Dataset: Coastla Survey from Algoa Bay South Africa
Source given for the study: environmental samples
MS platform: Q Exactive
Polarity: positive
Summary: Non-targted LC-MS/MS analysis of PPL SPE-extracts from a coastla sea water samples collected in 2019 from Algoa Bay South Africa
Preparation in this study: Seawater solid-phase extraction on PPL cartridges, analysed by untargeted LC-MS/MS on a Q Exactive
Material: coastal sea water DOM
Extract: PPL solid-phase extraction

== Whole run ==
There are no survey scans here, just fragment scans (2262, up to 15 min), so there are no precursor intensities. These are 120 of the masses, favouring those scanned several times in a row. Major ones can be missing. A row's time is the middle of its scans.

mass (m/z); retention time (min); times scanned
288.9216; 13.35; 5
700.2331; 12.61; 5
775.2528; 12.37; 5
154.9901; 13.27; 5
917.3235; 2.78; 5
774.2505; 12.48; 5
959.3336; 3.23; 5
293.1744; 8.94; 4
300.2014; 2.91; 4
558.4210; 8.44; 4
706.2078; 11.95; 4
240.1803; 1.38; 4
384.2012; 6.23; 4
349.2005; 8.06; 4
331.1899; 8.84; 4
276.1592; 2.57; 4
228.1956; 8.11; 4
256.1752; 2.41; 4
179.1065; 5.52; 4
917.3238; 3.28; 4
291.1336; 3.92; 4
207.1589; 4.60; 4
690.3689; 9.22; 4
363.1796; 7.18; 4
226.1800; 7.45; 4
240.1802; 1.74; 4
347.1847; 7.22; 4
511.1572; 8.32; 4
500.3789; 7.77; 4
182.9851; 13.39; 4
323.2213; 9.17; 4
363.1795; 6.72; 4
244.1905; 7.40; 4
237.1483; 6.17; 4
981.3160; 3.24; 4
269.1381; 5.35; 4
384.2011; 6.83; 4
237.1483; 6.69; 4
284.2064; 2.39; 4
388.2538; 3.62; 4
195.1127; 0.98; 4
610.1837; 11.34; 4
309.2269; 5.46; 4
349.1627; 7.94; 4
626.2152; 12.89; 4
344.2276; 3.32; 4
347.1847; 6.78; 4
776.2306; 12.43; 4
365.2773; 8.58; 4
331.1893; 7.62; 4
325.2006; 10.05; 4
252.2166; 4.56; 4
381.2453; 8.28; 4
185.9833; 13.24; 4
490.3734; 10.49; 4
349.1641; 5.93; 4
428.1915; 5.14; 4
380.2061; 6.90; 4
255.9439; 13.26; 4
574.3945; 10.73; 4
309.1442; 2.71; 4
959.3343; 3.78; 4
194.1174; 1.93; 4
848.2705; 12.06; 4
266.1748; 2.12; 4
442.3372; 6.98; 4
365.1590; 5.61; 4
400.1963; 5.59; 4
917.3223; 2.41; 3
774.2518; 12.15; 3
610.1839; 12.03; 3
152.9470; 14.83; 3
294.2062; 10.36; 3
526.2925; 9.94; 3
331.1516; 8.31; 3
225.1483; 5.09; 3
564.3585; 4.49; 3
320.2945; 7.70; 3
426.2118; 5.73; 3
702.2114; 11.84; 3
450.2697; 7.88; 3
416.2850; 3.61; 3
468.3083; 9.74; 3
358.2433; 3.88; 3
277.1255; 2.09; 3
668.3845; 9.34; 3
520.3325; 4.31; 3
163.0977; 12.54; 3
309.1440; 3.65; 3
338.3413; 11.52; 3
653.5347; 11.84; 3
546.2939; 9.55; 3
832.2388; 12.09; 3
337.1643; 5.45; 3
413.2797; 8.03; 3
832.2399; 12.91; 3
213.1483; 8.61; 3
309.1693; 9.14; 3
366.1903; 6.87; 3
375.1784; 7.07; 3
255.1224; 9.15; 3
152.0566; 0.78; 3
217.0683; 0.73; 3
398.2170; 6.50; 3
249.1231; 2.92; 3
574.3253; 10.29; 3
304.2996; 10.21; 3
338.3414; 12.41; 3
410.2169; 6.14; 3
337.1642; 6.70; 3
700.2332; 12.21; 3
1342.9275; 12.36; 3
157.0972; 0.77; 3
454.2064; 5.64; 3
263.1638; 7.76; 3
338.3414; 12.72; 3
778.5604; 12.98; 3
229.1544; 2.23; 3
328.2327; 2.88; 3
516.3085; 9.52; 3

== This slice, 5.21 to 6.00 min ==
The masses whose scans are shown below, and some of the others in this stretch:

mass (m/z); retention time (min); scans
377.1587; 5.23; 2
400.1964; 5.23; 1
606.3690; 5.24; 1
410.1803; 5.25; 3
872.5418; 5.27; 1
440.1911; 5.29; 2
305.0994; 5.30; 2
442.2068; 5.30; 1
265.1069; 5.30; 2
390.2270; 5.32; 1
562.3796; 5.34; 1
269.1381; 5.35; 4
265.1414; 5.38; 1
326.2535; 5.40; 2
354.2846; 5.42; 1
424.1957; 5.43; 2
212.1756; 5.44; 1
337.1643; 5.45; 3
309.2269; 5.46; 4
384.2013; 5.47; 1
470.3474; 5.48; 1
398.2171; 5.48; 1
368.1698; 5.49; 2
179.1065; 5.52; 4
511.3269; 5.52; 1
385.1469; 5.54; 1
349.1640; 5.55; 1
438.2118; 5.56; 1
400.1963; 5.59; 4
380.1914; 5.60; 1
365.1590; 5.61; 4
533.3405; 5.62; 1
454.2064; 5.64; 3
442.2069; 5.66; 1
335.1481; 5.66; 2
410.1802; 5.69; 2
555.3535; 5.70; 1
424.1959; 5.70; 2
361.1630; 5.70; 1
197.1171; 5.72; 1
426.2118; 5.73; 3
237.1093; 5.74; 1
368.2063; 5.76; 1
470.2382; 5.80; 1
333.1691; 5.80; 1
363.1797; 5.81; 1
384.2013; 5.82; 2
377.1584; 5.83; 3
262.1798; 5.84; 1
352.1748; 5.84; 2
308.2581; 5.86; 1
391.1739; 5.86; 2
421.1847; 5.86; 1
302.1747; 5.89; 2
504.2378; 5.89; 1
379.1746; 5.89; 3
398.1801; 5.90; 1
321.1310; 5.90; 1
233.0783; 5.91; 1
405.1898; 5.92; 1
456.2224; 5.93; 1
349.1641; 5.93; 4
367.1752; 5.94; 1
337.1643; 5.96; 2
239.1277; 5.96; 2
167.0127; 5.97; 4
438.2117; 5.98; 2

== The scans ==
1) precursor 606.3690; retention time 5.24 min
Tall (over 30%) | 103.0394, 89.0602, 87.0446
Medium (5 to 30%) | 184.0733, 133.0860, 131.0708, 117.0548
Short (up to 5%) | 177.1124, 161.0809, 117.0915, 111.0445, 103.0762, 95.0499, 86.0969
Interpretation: C26H56NO14+; most likely C26H52O14 as [M+NH4]+. No structure assigned.
Fragment ions: m/z 177.1124 C8H17O4+; m/z 161.0809 C7H13O4+; m/z 133.0860 C6H13O3+; m/z 131.0708 C6H11O3+; m/z 117.0548 C5H9O3+; m/z 103.0394 C4H7O3+; m/z 89.0602 C4H9O2+; m/z 87.0446 C4H7O2+
Possible structures for C26H52O14 [M+NH4]+ (probability): CC(=O)OCCOCCOCCOCCOCCOCCOCCOCCOCCOCCOCCOCCO (in silico), p=23%; not listed, p=77%

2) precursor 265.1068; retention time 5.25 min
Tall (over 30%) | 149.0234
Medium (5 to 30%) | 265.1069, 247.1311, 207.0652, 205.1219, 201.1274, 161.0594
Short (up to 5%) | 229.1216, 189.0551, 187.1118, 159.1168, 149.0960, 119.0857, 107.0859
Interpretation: Composition C14H17O5+; not identified further.
Fragment ions: m/z 265.1069 precursor; m/z 207.0652 C11H11O4+ (C3H6O lost); m/z 187.1118 C13H15O+ (CH2O4 lost); m/z 161.0594 C10H9O2+; m/z 159.1168 C12H15+; m/z 149.0234 C8H5O3+; m/z 119.0857 C9H11+

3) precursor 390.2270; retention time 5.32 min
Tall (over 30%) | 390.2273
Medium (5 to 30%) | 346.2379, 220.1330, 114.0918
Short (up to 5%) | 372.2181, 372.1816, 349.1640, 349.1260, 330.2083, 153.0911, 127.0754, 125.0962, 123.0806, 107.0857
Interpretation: The ion is best explained as C22H32NO5+.
Fragment ions: m/z 390.2273 precursor; m/z 372.2181 C22H30NO4+ (H2O lost); m/z 346.2379 C21H32NO3+ (CO2 lost); m/z 330.2083 C20H28NO3+ (C2H4O2 lost); m/z 220.1330 C13H18NO2+; m/z 153.0911 C9H13O2+; m/z 127.0754 C7H11O2+; m/z 125.0962 C8H13O+; m/z 123.0806 C8H11O+; m/z 114.0918 C6H12NO+; m/z 107.0857 C8H11+

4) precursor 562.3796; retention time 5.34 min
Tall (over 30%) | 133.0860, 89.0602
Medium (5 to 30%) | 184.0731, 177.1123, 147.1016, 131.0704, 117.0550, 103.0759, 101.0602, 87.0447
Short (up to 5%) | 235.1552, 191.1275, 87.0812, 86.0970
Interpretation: C25H56NO12+; most likely C25H52O12 as [M+NH4]+. No structure assigned. Class: Organooxygen compounds.
Fragment ions: m/z 191.1275 C9H19O4+; m/z 177.1123 C8H17O4+; m/z 147.1016 C7H15O3+; m/z 133.0860 C6H13O3+; m/z 131.0704 C6H11O3+; m/z 117.0550 C5H9O3+; m/z 103.0759 C5H11O2+; m/z 101.0602 C5H9O2+; m/z 89.0602 C4H9O2+; m/z 87.0447 C4H7O2+
Possible structures for C25H52O12 [M+NH4]+ (probability): CC(C)OCCOCCOCCOCCOCCOCCOCCOCCOCCOCCOCCO, p=6%; CCOCCOCCOCCOCCOCCOCCOCCOCCOCCOCCOCCOC, p=5%; CC(COCCOCCOCCOCCOCCO)OCC(C)OCC(C)OCCOCCOCCO (in silico), p=4%; not listed, p=85%

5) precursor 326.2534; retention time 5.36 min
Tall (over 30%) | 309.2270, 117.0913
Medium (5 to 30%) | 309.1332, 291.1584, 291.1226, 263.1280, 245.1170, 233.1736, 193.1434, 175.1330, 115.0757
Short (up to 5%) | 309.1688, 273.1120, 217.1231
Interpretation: C15H36NO6+; most likely C15H32O6 as [M+NH4]+. No structure assigned. Class: Organooxygen compounds.
Fragment ions: m/z 309.2270 C15H33O6+ (NH3 lost); m/z 193.1434 C9H21O4+; m/z 175.1330 C9H19O3+; m/z 117.0913 C6H13O2+; m/z 115.0757 C6H11O2+

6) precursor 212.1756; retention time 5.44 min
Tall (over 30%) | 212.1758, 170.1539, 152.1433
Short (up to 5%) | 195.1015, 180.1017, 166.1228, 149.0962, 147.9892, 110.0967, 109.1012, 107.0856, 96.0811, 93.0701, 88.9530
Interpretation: C11H22N3O+; most likely C11H21N3O as [M+H]+. No structure assigned.
Fragment ions: m/z 212.1758 precursor; m/z 170.1539 C10H20NO+ (CH2N2 lost); m/z 152.1433 C10H18N+ (CH4N2O lost)

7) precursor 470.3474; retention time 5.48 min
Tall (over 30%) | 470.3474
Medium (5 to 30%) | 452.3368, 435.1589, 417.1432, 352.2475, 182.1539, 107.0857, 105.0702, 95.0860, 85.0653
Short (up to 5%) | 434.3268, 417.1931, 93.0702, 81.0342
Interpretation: [M+H]+ of C26H47NO6; a weak lead is CCCCC(O)C(O)C=CC=C(CCCCC1NC(C)CCCC1CC(=O)O)CC(O)CO or something close to it.
Fragment ions: m/z 470.3474 precursor; m/z 452.3368 C26H46NO5+ (H2O lost); m/z 434.3268 C26H44NO4+ (2 H2O lost); m/z 182.1539 C11H20NO+; m/z 107.0857 C8H11+; m/z 105.0702 C8H9+; m/z 95.0860 C7H11+; m/z 93.0702 C7H9+; m/z 85.0653 C5H9O+; m/z 81.0342 C5H5O+
Possible structures for C26H47NO6 [M+H]+ (probability): CCCCC(O)C(O)C=CC=C(CCCCC1NC(C)CCCC1CC(=O)O)CC(O)CO, p=34%; not listed, p=66%

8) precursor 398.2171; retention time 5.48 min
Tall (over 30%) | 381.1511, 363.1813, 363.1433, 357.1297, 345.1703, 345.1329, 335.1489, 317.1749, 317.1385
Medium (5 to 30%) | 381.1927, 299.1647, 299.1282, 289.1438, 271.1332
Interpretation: C20H32NO7+; most likely C20H28O7 as [M+NH4]+. No structure assigned.
Fragment ions: m/z 381.1927 C20H29O7+ (NH3 lost); m/z 363.1813 C20H27O6+ (H2O + NH3 lost); m/z 345.1703 C20H25O5+ (2 H2O + NH3 lost); m/z 335.1489 C18H23O6+; m/z 317.1749 C19H25O4+; m/z 317.1385 C18H21O5+; m/z 299.1647 C19H23O3+; m/z 299.1282 C18H19O4+; m/z 289.1438 C17H21O4+; m/z 271.1332 C17H19O3+

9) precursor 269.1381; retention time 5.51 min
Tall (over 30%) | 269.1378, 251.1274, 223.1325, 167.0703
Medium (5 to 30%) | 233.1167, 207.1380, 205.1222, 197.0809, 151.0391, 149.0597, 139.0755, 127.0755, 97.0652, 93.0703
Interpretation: C14H21O5+; most likely C14H20O5 as [M+H]+. No structure assigned.
Fragment ions: m/z 269.1378 precursor; m/z 223.1325 C13H19O3+ (CH2O2 lost); m/z 207.1380 C13H19O2+ (CH2O3 lost); m/z 205.1222 C13H17O2+ (CH2O2 + H2O lost); m/z 197.0809 C10H13O4+ (C4H8O lost); m/z 167.0703 C9H11O3+; m/z 151.0391 C8H7O3+; m/z 149.0597 C9H9O2+; m/z 139.0755 C8H11O2+; m/z 127.0755 C7H11O2+; m/z 97.0652 C6H9O+; m/z 93.0703 C7H9+

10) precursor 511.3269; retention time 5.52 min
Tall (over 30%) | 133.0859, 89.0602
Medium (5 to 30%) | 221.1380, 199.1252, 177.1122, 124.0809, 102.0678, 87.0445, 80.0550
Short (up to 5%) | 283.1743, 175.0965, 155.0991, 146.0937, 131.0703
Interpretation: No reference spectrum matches. Formula: undetermined. By mass alone: 133.0859 C6H13O3+, 89.0602 C4H9O2+, 87.0445 C4H7O2+. Commonly read as 133.0859 (polyethylene glycol unit), 89.0602 (polyethylene glycol unit), though other structures fit.

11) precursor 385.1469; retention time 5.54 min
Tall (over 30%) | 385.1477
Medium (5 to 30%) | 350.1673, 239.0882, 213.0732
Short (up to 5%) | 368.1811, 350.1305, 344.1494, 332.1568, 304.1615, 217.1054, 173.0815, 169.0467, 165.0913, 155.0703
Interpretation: Tentative composition C16H26NaO9+.
Fragment ions: m/z 385.1477 precursor; m/z 217.1054 C8H18NaO5+; m/z 213.0732 C8H14NaO5+; m/z 173.0815 C8H13O4+; m/z 169.0467 C6H10NaO4+; m/z 165.0913 C10H13O2+; m/z 155.0703 C8H11O3+

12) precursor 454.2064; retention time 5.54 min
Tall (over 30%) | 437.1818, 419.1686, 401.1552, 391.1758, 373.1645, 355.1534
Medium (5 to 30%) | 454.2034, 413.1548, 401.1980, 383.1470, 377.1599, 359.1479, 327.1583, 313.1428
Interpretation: C22H32NO9+; most likely C22H28O9 as [M+NH4]+. No structure assigned.
Fragment ions: m/z 454.2034 precursor; m/z 437.1818 C22H29O9+ (NH3 lost); m/z 391.1758 C21H27O7+ (CH5NO2 lost); m/z 377.1599 C20H25O7+ (C2H7NO2 lost); m/z 373.1645 C21H25O6+

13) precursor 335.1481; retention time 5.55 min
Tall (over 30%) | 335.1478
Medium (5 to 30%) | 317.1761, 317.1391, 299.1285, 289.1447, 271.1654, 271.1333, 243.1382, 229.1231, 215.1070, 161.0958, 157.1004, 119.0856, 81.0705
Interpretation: C18H23O6+; most likely C18H22O6 as [M+H]+. No structure assigned.
Fragment ions: m/z 335.1478 precursor; m/z 317.1391 C18H21O5+ (H2O lost); m/z 299.1285 C18H19O4+ (2 H2O lost); m/z 289.1447 C17H21O4+ (CH2O2 lost); m/z 271.1333 C17H19O3+ (CH2O2 + H2O lost); m/z 243.1382 C16H19O2+ (C2H4O4 lost); m/z 229.1231 C15H17O2+; m/z 215.1070 C14H15O2+; m/z 161.0958 C11H13O+; m/z 119.0856 C9H11+; m/z 81.0705 C6H9+

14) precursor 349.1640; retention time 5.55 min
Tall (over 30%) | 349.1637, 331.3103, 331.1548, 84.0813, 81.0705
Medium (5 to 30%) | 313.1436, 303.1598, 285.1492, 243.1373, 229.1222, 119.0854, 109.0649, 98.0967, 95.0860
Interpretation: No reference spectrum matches. Formula: undetermined. Mass differences fit H2O to 331.1548, 2 H2O to 313.1436, CH2O2 to 303.1598, CH2O2 + H2O to 285.1492. By mass alone: 119.0854 C9H11+, 109.0649 C7H9O+, 98.0967 C6H12N+, 95.0860 C7H11+, 84.0813 C5H10N+, 81.0705 C6H9+. Commonly read as 84.0813 (lysine or pipecolate immonium), though other structures fit.

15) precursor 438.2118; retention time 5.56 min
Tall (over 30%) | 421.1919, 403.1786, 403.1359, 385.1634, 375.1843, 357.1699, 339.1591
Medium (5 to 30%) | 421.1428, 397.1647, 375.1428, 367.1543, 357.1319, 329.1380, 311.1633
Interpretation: Tentative composition C22H32NO8+. Another ion of the same compound would help confirm this.

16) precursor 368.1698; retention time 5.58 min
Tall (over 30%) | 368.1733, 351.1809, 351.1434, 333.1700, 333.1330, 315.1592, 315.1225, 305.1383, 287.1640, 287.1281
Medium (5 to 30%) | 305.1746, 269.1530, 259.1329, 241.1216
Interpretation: C18H26NO7+; most likely C18H22O7 as [M+NH4]+. No structure assigned.
Fragment ions: m/z 368.1733 precursor; m/z 333.1330 C18H21O6+ (H2O + NH3 lost); m/z 315.1225 C18H19O5+ (2 H2O + NH3 lost); m/z 305.1383 C17H21O5+ (CH5NO2 lost); m/z 287.1281 C17H19O4+; m/z 259.1329 C16H19O3+

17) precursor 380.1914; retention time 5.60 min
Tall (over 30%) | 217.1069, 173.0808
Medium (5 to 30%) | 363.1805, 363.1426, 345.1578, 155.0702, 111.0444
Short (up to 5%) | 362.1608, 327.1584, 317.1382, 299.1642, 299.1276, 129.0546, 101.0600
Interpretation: [M+NH4]+ of C16H26O9, probably O=C(O)CCCCC(=O)OCCOCCOC(=O)CCCCC(=O)O.
Fragment ions: m/z 217.1069 C10H17O5+ (piece *CCOCCOC(=O)CCCCC(=O)O); m/z 173.0808 C8H13O4+ (piece *CCOC(=O)CCCCC(=O)O); m/z 155.0702 C8H11O3+; m/z 111.0444 C6H7O2+
Possible structures for C16H26O9 [M+NH4]+ (probability): O=C(O)CCCCC(=O)OCCOCCOC(=O)CCCCC(=O)O, p=77%; not listed, p=23%

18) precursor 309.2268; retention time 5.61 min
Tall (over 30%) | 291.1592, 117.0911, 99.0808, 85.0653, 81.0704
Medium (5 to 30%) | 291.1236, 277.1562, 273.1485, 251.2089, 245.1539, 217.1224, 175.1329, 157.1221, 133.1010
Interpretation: This mass peaks at the same time as that of scan 5, and the two masses fit one molecule, C15H32O6, as [M+NH4]+ there and [M+H]+ here. So this ion is probably C15H33O6+.
Fragment ions: m/z 175.1329 C9H19O3+; m/z 157.1221 C9H17O2+; m/z 133.1010 C10H13+; m/z 117.0911 C6H13O2+; m/z 99.0808 C6H11O+; m/z 85.0653 C5H9O+; m/z 81.0704 C6H9+
Possible structures for C15H32O6 [M+H]+ (probability): 1-[2,2-bis(2-hydroxypropoxymethyl)butoxy]propan-2-ol, CCC(COCC(C)O)(COCC(C)O)COCC(C)O, p=8%; 3-[2,2-bis(3-hydroxypropoxymethyl)butoxy]propan-1-ol, CCC(COCCCO)(COCCCO)COCCCO, p=7%; not listed, p=85%

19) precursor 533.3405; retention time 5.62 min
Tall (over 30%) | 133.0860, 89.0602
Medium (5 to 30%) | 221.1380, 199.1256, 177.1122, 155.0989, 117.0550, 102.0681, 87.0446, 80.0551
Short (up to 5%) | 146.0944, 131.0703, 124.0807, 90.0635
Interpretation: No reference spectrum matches. Formula: undetermined. By mass alone: 133.0860 C6H13O3+, 117.0550 C5H9O3+, 89.0602 C4H9O2+, 87.0446 C4H7O2+. Commonly read as 133.0860 (polyethylene glycol unit), 89.0602 (polyethylene glycol unit), though other structures fit.

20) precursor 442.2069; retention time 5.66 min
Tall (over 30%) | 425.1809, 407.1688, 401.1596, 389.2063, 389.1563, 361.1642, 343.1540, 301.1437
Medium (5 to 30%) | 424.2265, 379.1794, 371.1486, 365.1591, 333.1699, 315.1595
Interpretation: Composition C21H32NO9+; not identified further. Class: Prenol lipids.
Fragment ions: m/z 425.1809 C21H29O9+ (NH3 lost); m/z 389.2063 C18H31NO8+•; m/z 371.1486 C21H23O6+; m/z 343.1540 C20H23O5+; m/z 333.1699 C19H25O5+; m/z 315.1595 C19H23O4+; m/z 301.1437 C18H21O4+

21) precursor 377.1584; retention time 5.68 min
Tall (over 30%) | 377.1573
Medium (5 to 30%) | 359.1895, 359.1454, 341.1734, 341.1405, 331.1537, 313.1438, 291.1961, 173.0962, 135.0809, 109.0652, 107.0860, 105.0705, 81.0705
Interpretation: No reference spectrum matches. Formula: undetermined. Mass differences fit CH2O2 to 331.1537, CH2O2 + H2O to 313.1438. By mass alone: 135.0809 C9H11O+, 109.0652 C7H9O+, 107.0860 C8H11+, 105.0705 C8H9+, 81.0705 C6H9+.

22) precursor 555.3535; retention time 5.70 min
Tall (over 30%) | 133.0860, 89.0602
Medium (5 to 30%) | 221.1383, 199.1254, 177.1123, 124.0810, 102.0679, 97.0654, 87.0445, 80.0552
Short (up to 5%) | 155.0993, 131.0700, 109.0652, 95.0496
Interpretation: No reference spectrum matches. Formula candidates: C30H51O9+, score 0.36. By mass alone: 133.0860 C6H13O3+, 97.0654 C6H9O+, 89.0602 C4H9O2+, 87.0445 C4H7O2+. Commonly read as 133.0860 (polyethylene glycol unit), 89.0602 (polyethylene glycol unit), though other structures fit.

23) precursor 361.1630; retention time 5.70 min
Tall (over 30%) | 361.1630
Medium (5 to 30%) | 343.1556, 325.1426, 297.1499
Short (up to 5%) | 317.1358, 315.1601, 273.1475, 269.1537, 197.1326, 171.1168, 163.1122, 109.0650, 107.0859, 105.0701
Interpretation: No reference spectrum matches. Formula: undetermined. Mass differences fit 2 H2O to 325.1426. By mass alone: 171.1168 C13H15+, 163.1122 C11H15O+, 109.0650 C7H9O+, 107.0859 C8H11+, 105.0701 C8H9+.

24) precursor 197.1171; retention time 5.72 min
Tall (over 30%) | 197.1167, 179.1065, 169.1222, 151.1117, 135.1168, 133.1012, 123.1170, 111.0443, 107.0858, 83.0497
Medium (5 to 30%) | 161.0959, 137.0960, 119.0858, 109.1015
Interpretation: Composition C11H17O3+; not identified further.
Fragment ions: m/z 197.1167 precursor; m/z 179.1065 C11H15O2+ (H2O lost); m/z 169.1222 C10H17O2+ (CO lost); m/z 161.0959 C11H13O+ (2 H2O lost); m/z 151.1117 C10H15O+ (CH2O2 lost); m/z 137.0960 C9H13O+ (C2H4O2 lost); m/z 135.1168 C10H15+ (CH2O3 lost); m/z 133.1012 C10H13+ (CH2O2 + H2O lost); m/z 123.1170 C9H15+ (C2H2O3 lost); m/z 119.0858 C9H11+ (C2H6O3 lost); m/z 111.0443 C6H7O2+ (C5H10O lost); m/z 109.1015 C8H13+ (C3H4O3 lost); m/z 107.0858 C8H11+ (C3H6O3 lost); m/z 83.0497 C5H7O+

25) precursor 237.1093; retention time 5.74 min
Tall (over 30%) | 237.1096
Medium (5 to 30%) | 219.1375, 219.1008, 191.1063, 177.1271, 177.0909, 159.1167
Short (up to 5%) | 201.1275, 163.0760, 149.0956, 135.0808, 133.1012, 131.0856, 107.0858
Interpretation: Tentative composition C11H18NaO4+.
Fragment ions: m/z 237.1096 precursor; m/z 177.0909 C11H13O2+; m/z 163.0760 C10H11O2+; m/z 149.0956 C10H13O+; m/z 135.0808 C9H11O+; m/z 133.1012 C10H13+; m/z 131.0856 C10H11+; m/z 107.0858 C8H11+

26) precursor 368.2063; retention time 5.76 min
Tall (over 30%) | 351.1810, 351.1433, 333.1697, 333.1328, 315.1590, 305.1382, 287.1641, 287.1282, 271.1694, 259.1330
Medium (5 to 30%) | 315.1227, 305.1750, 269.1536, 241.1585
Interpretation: C19H30NO6+; most likely C19H26O6 as [M+NH4]+. No structure assigned.
Fragment ions: m/z 351.1810 C19H27O6+ (NH3 lost); m/z 333.1697 C19H25O5+ (H2O + NH3 lost); m/z 315.1590 C19H23O4+ (2 H2O + NH3 lost); m/z 305.1750 C18H25O4+ (CH5NO2 lost); m/z 305.1382 C17H21O5+; m/z 287.1641 C18H23O3+; m/z 287.1282 C17H19O4+; m/z 271.1694 C18H23O2+; m/z 269.1536 C18H21O2+; m/z 259.1330 C16H19O3+; m/z 241.1585 C17H21O+

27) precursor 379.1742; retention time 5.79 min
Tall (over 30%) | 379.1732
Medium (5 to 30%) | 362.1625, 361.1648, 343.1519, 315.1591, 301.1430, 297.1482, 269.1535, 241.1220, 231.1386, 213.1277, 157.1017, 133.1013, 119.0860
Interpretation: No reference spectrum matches. Formula: undetermined. Mass differences fit H2O to 361.1648, CH2O2 + H2O to 315.1591. By mass alone: 157.1017 C12H13+, 133.1013 C10H13+, 119.0860 C9H11+.

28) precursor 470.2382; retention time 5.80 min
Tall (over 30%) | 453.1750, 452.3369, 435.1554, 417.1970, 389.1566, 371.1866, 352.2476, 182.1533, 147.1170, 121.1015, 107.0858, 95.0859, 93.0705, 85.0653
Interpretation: Tentative composition C23H36NO9+. Another ion of the same compound would help confirm this.
Fragment ions: m/z 371.1866 C22H27O5+; m/z 147.1170 C11H15+; m/z 121.1015 C9H13+; m/z 107.0858 C8H11+; m/z 95.0859 C7H11+; m/z 93.0705 C7H9+; m/z 85.0653 C5H9O+

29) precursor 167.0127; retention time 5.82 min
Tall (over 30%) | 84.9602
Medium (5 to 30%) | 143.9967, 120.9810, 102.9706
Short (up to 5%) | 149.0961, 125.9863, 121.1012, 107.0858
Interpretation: Likely inorganic or metal-containing ion.

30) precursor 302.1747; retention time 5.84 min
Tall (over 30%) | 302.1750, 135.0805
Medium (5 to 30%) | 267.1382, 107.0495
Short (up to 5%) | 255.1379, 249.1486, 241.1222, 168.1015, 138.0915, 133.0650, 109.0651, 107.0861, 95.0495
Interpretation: Composition C18H24NO3+; not identified further. Class: Benzene and substituted derivatives.
Fragment ions: m/z 302.1750 precursor; m/z 267.1382 C18H19O2+ (H2O + NH3 lost); m/z 135.0805 C9H11O+; m/z 107.0495 C7H7O+

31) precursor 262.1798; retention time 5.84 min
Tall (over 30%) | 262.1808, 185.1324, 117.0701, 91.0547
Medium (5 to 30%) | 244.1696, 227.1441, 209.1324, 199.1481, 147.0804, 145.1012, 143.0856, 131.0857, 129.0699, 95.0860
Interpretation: Composition C16H24NO2+; not identified further.
Fragment ions: m/z 262.1808 precursor; m/z 244.1696 C16H22NO+ (H2O lost); m/z 227.1441 C16H19O+ (H2O + NH3 lost); m/z 209.1324 C16H17+ (2 H2O + NH3 lost); m/z 199.1481 C15H19+ (CH5NO2 lost); m/z 185.1324 C14H17+ (C2H7NO2 lost); m/z 147.0804 C10H11O+; m/z 145.1012 C11H13+; m/z 143.0856 C11H11+; m/z 131.0857 C10H11+; m/z 129.0699 C10H9+; m/z 117.0701 C9H9+; m/z 95.0860 C7H11+; m/z 91.0547 C7H7+

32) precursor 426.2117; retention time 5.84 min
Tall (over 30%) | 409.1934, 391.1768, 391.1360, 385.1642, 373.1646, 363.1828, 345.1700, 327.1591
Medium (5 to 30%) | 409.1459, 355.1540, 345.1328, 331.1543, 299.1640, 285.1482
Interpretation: C21H32NO8+; most likely C21H28O8 as [M+NH4]+. No structure assigned. A better scan would help confirm this.
Fragment ions: m/z 391.1768 C21H27O7+ (H2O + NH3 lost); m/z 373.1646 C21H25O6+ (2 H2O + NH3 lost); m/z 355.1540 C21H23O5+; m/z 345.1700 C20H25O5+; m/z 331.1543 C19H23O5+; m/z 327.1591 C20H23O4+; m/z 299.1640 C19H23O3+

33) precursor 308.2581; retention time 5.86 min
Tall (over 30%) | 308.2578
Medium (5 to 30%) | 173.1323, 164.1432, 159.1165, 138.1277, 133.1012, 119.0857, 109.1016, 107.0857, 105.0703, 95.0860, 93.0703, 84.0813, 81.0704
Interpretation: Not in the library, but it fragments like Dihydrotestosterone (CC12CCC3C(CCC4CC(=O)CCC43C)C1CCC2O) offset by +17.0265 = +H3N. 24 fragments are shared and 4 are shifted. That gives C19H34NO2+. The scaffold is a hypothesis.
Fragment ions: m/z 308.2578 precursor; m/z 164.1432 C11H18N+; m/z 159.1165 C12H15+; m/z 138.1277 C9H16N+; m/z 133.1012 C10H13+; m/z 119.0857 C9H11+; m/z 109.1016 C8H13+; m/z 107.0857 C8H11+; m/z 105.0703 C8H9+; m/z 95.0860 C7H11+; m/z 93.0703 C7H9+; m/z 84.0813 C5H10N+; m/z 81.0704 C6H9+

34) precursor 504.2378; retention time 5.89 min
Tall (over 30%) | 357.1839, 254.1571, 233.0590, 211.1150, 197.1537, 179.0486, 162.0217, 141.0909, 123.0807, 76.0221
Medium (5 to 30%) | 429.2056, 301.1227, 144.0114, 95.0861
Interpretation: C22H38N3O8S+; most likely C22H37N3O8S as [M+H]+. No structure assigned. Class: Carboxylic acids and derivatives.
Fragment ions: m/z 429.2056 C20H33N2O6S+ (C2H5NO2 lost); m/z 357.1839 C17H29N2O4S+; m/z 301.1227 C13H21N2O4S+; m/z 254.1571 C14H24NOS+; m/z 211.1150 C12H19OS+; m/z 197.1537 C12H21O2+; m/z 179.0486 C5H11N2O3S+; m/z 144.0114 C5H6NO2S+; m/z 141.0909 C8H13O2+; m/z 123.0807 C8H11O+; m/z 95.0861 C7H11+; m/z 76.0221 C2H6NS+

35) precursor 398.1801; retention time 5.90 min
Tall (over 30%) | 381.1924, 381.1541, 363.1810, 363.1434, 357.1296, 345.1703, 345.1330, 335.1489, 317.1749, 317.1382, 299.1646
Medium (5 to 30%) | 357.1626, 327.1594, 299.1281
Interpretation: C19H28NO8+; most likely C19H24O8 as [M+NH4]+. No structure assigned.
Fragment ions: m/z 381.1541 C19H25O8+ (NH3 lost); m/z 345.1330 C19H21O6+ (2 H2O + NH3 lost); m/z 335.1489 C18H23O6+ (CH5NO2 lost); m/z 317.1382 C18H21O5+; m/z 299.1281 C18H19O4+

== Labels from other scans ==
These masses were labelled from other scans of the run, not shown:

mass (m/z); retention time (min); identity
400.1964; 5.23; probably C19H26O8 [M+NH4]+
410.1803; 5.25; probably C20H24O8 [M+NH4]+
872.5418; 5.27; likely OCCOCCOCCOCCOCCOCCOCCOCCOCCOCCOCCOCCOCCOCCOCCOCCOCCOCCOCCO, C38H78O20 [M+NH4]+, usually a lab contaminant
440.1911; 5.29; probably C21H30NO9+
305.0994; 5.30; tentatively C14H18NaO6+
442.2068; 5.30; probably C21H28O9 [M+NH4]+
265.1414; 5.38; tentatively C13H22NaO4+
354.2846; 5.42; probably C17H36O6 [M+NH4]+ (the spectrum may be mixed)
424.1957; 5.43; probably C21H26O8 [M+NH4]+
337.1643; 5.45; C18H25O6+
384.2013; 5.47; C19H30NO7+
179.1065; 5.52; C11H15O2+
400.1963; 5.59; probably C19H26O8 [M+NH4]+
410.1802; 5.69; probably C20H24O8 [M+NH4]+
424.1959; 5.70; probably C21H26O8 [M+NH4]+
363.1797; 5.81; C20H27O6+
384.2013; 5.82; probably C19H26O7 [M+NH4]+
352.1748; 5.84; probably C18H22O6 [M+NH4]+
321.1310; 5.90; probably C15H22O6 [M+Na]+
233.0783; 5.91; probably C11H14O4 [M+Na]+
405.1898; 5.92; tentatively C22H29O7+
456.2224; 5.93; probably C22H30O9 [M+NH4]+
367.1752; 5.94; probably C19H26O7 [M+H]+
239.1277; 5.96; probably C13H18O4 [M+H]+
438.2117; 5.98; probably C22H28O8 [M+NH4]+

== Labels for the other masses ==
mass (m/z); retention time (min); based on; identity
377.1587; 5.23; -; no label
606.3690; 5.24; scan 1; probably C26H52O14 [M+NH4]+
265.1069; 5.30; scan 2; C14H17O5+
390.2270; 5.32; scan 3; C22H32NO5+
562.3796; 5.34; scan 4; probably C25H52O12 [M+NH4]+
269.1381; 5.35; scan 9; probably C14H20O5 [M+H]+
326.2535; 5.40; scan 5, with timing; probably [M+NH4]+ of the molecule that gives 309.2269 (C15H32O6)
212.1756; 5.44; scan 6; probably C11H21N3O [M+H]+
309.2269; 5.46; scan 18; probably C15H32O6 [M+H]+
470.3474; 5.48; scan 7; tentatively CCCCC(O)C(O)C=CC=C(CCCCC1NC(C)CCCC1CC(=O)O)CC(O)CO or an isomer, C26H47NO6 [M+H]+
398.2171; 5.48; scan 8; probably C20H28O7 [M+NH4]+
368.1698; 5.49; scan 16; probably C18H22O7 [M+NH4]+
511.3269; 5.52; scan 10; no label
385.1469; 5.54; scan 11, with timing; probably [M+Na]+ of the molecule that gives 380.1914 (likely O=C(O)CCCCC(=O)OCCOCCOC(=O)CCCCC(=O)O), usually a lab contaminant
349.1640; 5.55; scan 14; no label
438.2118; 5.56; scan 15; tentatively C22H32NO8+
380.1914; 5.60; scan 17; likely O=C(O)CCCCC(=O)OCCOCCOC(=O)CCCCC(=O)O, C16H26O9 [M+NH4]+, usually a lab contaminant
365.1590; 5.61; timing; probably [M+H-H2O]+ of the molecule that gives 400.1963 (C19H26O8)
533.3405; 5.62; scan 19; no label
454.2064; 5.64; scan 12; probably C22H28O9 [M+NH4]+
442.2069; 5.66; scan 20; C21H32NO9+
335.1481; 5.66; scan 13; probably C18H22O6 [M+H]+
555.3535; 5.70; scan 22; no label
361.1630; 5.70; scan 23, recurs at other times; no label (perhaps background, or a peak's tail)
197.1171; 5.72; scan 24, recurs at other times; C11H17O3+ (perhaps background, or a peak's tail)
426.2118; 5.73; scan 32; probably C21H28O8 [M+NH4]+
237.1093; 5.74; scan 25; tentatively C11H18NaO4+
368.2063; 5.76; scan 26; probably C19H26O6 [M+NH4]+
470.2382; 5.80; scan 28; tentatively C23H36NO9+
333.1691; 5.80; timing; probably [M+H-H2O]+ of the molecule that gives 368.2063 (C19H26O6)
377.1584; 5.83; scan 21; no label
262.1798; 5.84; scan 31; C16H24NO2+
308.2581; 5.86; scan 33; C19H34NO2+
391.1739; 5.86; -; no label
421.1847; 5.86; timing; probably [M+H-H2O]+ of the molecule that gives 456.2224 (C22H30O9)
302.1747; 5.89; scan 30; C18H24NO3+
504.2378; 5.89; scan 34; probably C22H37N3O8S [M+H]+
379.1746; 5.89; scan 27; no label
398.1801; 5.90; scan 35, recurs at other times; probably C19H24O8 [M+NH4]+ (perhaps background, or a peak's tail)
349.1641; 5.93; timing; probably [M+H-H2O]+ of the molecule that gives 367.1752 (C19H26O7)
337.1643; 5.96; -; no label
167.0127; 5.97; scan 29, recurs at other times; probably an inorganic or metal-containing ion (perhaps background, or a peak's tail)

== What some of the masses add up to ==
- At 5.46 min, 2 masses probably come from one molecule, C15H32O6: 309.2269 [M+H]+ and 326.2535 [M+NH4]+.
- At 5.59 min, 2 masses probably come from one molecule, C19H26O8: 400.1963 [M+NH4]+ and 365.1590 [M+H-H2O]+.
- At 5.60 min, 2 masses probably come from one molecule, likely O=C(O)CCCCC(=O)OCCOCCOC(=O)CCCCC(=O)O (C16H26O9), usually a lab contaminant: 380.1914 [M+NH4]+ and 385.1469 [M+Na]+.
- At 5.76 min, 2 masses probably come from one molecule, C19H26O6: 368.2063 [M+NH4]+ and 333.1691 [M+H-H2O]+.
- At 5.93 min, 2 masses probably come from one molecule, C22H30O9: 456.2224 [M+NH4]+ and 421.1847 [M+H-H2O]+.
- At 5.94 min, 2 masses probably come from one molecule, C19H26O7: 367.1752 [M+H]+ and 349.1641 [M+H-H2O]+.